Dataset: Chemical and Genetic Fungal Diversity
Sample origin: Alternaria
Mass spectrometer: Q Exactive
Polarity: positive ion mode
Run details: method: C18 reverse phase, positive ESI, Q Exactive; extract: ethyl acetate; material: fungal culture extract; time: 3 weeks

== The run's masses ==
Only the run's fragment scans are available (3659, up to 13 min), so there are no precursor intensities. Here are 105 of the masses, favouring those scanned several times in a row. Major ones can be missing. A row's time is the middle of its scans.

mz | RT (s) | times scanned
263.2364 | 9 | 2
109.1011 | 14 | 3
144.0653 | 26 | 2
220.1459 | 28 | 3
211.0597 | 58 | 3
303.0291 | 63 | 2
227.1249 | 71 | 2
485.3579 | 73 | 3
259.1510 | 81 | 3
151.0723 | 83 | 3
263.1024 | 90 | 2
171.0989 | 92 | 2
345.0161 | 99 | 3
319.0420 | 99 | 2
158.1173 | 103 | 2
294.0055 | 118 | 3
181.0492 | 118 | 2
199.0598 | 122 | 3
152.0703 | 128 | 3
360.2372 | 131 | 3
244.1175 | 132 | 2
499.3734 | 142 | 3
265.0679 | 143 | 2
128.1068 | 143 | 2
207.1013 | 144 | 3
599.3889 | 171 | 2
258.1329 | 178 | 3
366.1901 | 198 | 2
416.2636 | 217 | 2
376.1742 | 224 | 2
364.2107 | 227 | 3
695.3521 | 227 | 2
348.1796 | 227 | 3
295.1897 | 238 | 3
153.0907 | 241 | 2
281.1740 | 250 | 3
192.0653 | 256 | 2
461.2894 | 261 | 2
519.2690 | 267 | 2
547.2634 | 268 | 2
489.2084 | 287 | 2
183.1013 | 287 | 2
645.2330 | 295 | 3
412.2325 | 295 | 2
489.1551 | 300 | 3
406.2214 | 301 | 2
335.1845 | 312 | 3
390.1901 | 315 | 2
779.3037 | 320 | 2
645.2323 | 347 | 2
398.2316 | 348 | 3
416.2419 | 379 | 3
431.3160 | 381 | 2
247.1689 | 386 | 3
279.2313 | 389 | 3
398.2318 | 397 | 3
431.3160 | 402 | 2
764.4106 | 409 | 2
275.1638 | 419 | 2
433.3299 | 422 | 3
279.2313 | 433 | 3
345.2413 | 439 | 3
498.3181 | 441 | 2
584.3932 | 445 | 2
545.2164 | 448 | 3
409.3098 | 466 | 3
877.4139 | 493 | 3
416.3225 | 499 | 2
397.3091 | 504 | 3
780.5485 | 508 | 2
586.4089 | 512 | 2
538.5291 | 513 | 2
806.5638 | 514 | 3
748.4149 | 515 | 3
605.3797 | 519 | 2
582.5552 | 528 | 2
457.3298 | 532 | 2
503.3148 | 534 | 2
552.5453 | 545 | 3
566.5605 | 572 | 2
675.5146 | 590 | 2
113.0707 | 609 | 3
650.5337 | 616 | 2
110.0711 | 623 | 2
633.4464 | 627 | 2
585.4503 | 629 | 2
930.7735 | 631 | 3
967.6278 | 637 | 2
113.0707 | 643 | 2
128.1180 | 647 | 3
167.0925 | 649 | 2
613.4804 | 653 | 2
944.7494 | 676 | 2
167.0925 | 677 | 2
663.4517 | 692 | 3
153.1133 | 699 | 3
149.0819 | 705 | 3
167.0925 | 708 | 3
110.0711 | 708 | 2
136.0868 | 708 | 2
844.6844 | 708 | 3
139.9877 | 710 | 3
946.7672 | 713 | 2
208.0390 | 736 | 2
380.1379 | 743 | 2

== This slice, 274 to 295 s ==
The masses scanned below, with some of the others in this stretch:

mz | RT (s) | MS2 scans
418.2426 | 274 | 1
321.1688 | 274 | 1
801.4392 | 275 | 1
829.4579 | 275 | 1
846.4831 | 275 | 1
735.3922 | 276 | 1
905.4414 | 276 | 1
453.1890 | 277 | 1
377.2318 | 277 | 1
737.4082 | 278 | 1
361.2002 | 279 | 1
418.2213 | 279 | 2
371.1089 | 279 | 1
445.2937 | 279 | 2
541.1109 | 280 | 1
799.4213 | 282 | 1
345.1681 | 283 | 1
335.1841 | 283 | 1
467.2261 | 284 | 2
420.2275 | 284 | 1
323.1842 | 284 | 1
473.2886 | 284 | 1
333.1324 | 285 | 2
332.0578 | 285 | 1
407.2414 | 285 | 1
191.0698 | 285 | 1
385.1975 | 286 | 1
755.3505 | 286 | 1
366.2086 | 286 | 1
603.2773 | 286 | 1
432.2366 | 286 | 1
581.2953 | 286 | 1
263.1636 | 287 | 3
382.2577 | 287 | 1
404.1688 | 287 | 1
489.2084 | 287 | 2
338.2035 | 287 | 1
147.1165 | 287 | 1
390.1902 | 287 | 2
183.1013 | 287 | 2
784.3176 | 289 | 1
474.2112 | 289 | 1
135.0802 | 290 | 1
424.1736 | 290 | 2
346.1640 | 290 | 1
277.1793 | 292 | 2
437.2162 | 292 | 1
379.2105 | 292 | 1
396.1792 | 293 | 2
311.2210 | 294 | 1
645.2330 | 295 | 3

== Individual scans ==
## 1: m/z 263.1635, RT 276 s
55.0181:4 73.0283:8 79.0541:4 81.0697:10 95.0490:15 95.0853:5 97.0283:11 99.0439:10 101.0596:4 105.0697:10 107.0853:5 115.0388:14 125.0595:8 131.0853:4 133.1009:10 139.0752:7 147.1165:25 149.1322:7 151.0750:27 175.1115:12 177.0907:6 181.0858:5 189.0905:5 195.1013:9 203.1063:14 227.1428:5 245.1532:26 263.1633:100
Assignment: Assigned product ions: 245.1532 C16H21O2+, 203.1063 C13H15O2+, 151.0750 C9H11O2+, 147.1165 C11H15+, 115.0388 C5H7O3+, 95.0490 C6H7O+. Ion formula C16H23O3+; adduct and structure open. Confidence 1.00.
Ranked candidates for C16H24O4 [M+H-H2O]+:
0.28 CC1CCCC=CC2CC(O)CC2C(O)C=CC(=O)O1
0.72 none of these

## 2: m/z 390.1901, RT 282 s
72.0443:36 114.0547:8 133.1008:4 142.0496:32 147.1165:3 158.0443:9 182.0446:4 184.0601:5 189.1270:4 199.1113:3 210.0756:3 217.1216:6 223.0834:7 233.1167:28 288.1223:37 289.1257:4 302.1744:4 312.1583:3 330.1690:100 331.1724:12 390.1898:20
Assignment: Peaks explained: 330.1690 C19H24NO4+, 288.1223 C16H18NO4+, 142.0496 C6H8NO3+, 72.0443 C3H6NO+. Likely formula C21H27NO6 ([M+H]+, ion C21H28NO6+). Confidence 0.92.

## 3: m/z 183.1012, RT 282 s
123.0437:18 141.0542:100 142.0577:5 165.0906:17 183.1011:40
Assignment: Fragment formulas: 165.0906 C10H13O2+, 141.0542 C7H9O3+, 123.0437 C7H7O2+. Likely formula C10H14O3 ([M+H]+, ion C10H15O3+). Confidence 0.97.
Ranked candidates for C10H14O3 [M+H]+:
0.06 CC1CCC2=C(CC(O)CC2=O)O1 (in silico)
0.06 CC1CCC2=C(O1)C(O)CCC2=O (in silico)
0.03 CC(C)C1CC2=C(OCCO2)C1=O
0.03 Phomopone A, CC1CCC2=C(CCC(O)C2=O)O1
0.03 CC1CC(O)C2=C(CCCC2=O)O1 (in silico)
0.79 none of these

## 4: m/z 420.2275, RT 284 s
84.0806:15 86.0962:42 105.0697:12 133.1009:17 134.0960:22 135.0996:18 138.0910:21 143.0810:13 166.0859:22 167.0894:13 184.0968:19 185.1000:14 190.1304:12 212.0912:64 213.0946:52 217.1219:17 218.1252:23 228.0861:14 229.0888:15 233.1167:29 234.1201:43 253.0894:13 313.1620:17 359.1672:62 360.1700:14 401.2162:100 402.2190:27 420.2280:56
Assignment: Fragments with one fitting formula: 143.0810 C6H11N2O2+, 138.0910 C8H12NO+, 134.0960 C9H12N+, 86.0962 C5H12N+, 84.0806 C5H10N+. Possible markers: 86.0962 (leucine or isoleucine immonium), 84.0806 (lysine or pipecolate immonium).

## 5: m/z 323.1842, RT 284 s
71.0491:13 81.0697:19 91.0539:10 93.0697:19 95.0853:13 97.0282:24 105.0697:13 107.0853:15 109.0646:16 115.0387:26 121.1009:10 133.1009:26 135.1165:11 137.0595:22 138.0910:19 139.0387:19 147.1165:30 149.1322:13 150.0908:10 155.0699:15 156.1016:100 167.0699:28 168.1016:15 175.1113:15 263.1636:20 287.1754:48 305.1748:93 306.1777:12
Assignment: Mass differences fit H2O to 305.1748, C2H4O2 to 263.1636. Ion formula C18H27O5+; adduct and structure open. This scan alone may not settle the call. Confidence 0.91.

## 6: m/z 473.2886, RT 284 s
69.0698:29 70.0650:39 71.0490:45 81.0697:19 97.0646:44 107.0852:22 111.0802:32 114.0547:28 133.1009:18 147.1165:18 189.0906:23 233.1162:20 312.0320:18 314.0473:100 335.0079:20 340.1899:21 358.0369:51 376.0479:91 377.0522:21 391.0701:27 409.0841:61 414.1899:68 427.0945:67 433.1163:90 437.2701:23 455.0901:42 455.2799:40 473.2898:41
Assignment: Fragments with one fitting formula: 111.0802 C7H11O+, 97.0646 C6H9O+, 71.0490 C4H7O+, 70.0650 C4H8N+, 69.0698 C5H9+. Possible markers: 70.0650 (proline immonium).

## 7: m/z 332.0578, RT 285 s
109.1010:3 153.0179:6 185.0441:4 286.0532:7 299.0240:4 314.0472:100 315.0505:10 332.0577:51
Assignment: Mass differences fit H2O to 314.0472. Best ion formula, uncertain: C16H14NO5S+. Confidence 0.51.
Ranked candidates for C16H13NO5S [M+H]+:
0.16 Altenusinoide B, COc1cc(O)c(C(=O)O)c(-c2cc(O)c3ncsc3c2C)c1
0.10 Altenusinoide A, COc1cc(O)c(C(=O)O)c(-c2c(C)cc(O)c3ncsc23)c1
0.74 none of these

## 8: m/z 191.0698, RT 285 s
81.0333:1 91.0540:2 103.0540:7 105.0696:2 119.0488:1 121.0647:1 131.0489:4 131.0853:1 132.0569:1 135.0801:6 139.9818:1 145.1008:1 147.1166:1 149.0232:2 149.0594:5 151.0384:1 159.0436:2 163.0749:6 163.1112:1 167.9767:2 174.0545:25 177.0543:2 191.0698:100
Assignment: Mass differences fit CO to 163.0749, C2H2O to 149.0594, C2H4O2 to 131.0489. Assigned ions: 163.0749 C10H11O2+, 149.0594 C9H9O2+, 135.0801 C9H11O+, 131.0489 C9H7O+, 103.0540 C8H7+, 91.0540 C7H7+. Ion formula C11H11O3+; adduct and structure open. Confidence 0.99.

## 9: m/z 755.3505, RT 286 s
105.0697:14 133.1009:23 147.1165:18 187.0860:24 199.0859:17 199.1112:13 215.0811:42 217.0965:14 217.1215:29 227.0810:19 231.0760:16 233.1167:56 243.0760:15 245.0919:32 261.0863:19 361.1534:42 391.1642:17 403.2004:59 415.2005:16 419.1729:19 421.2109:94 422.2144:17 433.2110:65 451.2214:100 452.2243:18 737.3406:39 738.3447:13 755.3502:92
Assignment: Mass differences fit H2O to 737.3406. Ranked ion formulas (unconfirmed): C41H50F3N2O8+ 0.87. Top candidate: [M+H]+ of C41H49F3N2O8. Under C41H50F3N2O8+: fragments: 433.2110 C26H29N2O4+, 421.2109 C25H29N2O4+.

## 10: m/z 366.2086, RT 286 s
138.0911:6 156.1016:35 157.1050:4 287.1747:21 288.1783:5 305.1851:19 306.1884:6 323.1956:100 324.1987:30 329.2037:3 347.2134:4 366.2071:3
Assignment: Fragments with one fitting formula: 156.1016 C8H14NO2+, 138.0911 C8H12NO+.

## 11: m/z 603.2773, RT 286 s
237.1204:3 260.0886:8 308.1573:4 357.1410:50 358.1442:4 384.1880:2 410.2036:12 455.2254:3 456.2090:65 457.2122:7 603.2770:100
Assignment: Assigned product ions: 456.2090 C22H31N3NaO6+, 410.2036 C21H29N3NaO4+, 308.1573 C13H23N3NaO4+, 260.0886 C12H15NNaO4+. Best ion formula, uncertain: C31H40N4NaO7+. Confidence 0.51.

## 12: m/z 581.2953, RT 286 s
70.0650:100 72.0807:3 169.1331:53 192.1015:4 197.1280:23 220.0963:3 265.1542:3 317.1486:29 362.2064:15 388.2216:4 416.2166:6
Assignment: Best ion formula, uncertain: C31H41N4O7+. This scan alone may not settle the call. Confidence 0.72.

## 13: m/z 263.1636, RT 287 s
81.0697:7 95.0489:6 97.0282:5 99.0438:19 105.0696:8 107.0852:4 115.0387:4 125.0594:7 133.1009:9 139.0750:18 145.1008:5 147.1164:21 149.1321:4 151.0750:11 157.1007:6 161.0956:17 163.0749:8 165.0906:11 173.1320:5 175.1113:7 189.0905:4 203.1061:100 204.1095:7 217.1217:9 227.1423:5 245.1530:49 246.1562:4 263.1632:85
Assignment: Assigned ions: 245.1530 C16H21O2+, 203.1061 C13H15O2+, 147.1164 C11H15+, 99.0438 C5H7O2+. Ion formula C16H23O3+; adduct and structure open. Confidence 0.99.

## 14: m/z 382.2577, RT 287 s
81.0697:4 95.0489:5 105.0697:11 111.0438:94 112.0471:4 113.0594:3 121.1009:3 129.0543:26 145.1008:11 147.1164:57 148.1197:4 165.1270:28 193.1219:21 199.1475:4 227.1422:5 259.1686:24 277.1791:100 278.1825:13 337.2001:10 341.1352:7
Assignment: Mass differences fit C2H7N to 337.2001. Assigned ions: 277.1791 C17H25O3+, 193.1219 C12H17O2+, 165.1270 C11H17O+, 147.1164 C11H15+, 129.0543 C6H9O3+, 111.0438 C6H7O2+. Likely formula C21H32O5 ([M+NH4]+, ion C21H36NO5+). Confidence 0.82.

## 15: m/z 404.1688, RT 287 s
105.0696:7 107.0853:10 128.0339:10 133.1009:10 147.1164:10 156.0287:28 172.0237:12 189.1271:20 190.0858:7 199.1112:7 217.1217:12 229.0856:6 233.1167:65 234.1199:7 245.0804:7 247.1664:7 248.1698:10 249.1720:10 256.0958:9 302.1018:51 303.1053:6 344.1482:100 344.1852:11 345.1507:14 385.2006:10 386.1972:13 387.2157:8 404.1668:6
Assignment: Mass differences fit C2H4O2 to 344.1482. Likely formula C21H25NO7 ([M+H]+, ion C21H26NO7+). This scan alone may not settle the call. Confidence 0.77.

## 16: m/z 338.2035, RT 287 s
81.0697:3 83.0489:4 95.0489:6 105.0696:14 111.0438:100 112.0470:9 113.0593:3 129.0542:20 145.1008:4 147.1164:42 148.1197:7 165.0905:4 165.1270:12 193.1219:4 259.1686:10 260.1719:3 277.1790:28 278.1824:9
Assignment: Likely formula C19H28O5 ([M+H]+, ion C19H29O5+). The selected precursor is its M+1 isotope peak. Confidence 0.71.

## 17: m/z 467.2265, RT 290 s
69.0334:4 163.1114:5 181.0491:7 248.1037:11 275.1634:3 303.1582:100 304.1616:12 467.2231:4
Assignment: Peaks explained: 303.1582 C18H23O4+, 181.0491 C9H9O4+, 163.1114 C11H15O+. Best ion formula, uncertain: C24H35O9+. Confidence 0.51.

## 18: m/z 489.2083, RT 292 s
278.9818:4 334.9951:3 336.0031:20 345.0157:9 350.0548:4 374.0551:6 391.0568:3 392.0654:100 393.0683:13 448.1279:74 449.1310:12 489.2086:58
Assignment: Best ion formula, uncertain: C24H34NaO9+. Another ion of the same compound would help confirm this. Much of the strong signal is not assigned to this ion.

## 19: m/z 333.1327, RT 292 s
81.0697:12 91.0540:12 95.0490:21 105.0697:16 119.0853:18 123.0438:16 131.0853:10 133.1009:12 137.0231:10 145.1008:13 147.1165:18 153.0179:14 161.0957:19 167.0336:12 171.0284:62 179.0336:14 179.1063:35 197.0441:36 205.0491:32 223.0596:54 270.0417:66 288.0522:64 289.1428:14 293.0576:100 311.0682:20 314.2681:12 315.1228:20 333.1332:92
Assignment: Mass differences fit H2O to 315.1228, CO2 to 289.1428. Likely formula C18H20O6 ([M+H]+, ion C18H21O6+). This scan alone may not settle the call. Confidence 0.76.

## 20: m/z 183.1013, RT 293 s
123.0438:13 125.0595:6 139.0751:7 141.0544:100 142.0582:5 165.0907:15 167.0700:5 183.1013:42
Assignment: Fragments: 165.0907 C10H13O2+, 141.0544 C7H9O3+. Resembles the [M+H]+ spectrum of 2-Methyl-5-(prop-1-en-2-yl)cyclohex-3-enone (C=C(C)C1C=CC(C)C(=O)C1, m/z 151.1117); the precursor differs by +O2. Ion C10H15O3+, neutral C10H14O3. Reads as two more oxygens. The link is tentative.

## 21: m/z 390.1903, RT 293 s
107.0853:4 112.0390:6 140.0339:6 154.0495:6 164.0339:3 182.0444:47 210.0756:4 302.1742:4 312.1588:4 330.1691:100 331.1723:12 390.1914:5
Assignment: Fragments: 330.1691 C19H24NO4+, 182.0444 C8H8NO4+. Likely formula C21H27NO6 ([M+H]+, ion C21H28NO6+). Confidence 0.91.

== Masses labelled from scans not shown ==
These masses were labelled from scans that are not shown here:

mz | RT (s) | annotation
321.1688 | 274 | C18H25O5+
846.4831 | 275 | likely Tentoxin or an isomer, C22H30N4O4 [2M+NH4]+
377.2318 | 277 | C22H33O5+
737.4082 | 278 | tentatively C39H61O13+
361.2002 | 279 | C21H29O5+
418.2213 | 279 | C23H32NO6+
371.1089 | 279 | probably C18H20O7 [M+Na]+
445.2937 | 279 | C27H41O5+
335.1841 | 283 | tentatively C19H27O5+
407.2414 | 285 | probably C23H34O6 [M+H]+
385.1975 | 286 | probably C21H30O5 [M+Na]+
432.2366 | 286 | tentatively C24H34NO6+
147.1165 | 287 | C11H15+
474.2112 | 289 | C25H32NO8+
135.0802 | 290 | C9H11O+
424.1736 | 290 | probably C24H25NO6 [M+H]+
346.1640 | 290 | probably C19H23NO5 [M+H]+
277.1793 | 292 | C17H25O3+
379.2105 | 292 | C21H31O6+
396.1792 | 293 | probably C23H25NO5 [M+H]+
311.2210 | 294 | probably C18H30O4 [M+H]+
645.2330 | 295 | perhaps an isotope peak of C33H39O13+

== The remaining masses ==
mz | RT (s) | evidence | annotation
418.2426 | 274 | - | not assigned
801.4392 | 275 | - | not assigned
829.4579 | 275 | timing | probably [2M+H]+ of the molecule that gives 846.4831 (likely Tentoxin or an isomer)
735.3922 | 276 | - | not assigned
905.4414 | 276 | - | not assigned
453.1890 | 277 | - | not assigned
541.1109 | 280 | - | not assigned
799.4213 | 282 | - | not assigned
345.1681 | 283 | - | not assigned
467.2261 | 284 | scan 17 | tentatively C24H35O9+
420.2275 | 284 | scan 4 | not assigned
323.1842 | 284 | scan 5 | probably C18H27O5+
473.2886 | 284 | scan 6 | not assigned
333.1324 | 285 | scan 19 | probably C18H20O6 [M+H]+
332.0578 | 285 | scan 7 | tentatively C16H14NO5S+
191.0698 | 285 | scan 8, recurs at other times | C11H11O3+ (perhaps background, or a peak's tail)
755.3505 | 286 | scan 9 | not assigned
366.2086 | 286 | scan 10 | not assigned
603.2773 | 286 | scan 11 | tentatively C31H40N4NaO7+
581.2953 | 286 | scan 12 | tentatively C31H41N4O7+
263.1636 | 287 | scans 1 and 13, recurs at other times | C16H23O3+ (perhaps background, or a peak's tail)
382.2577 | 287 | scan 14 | probably C21H32O5 [M+NH4]+
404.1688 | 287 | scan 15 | probably C21H25NO7 [M+H]+
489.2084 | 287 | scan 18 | tentatively C24H34NaO9+ (the spectrum may be mixed)
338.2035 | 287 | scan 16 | perhaps an isotope peak of C19H29O5+
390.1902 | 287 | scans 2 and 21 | probably C21H27NO6 [M+H]+
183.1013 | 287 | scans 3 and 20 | probably C10H14O3 [M+H]+
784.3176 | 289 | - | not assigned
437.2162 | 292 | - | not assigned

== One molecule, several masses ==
- At 275 s, 2 masses probably come from one molecule, likely Tentoxin or an isomer (C22H30N4O4): 846.4831 [2M+NH4]+ and 829.4579 [2M+H]+.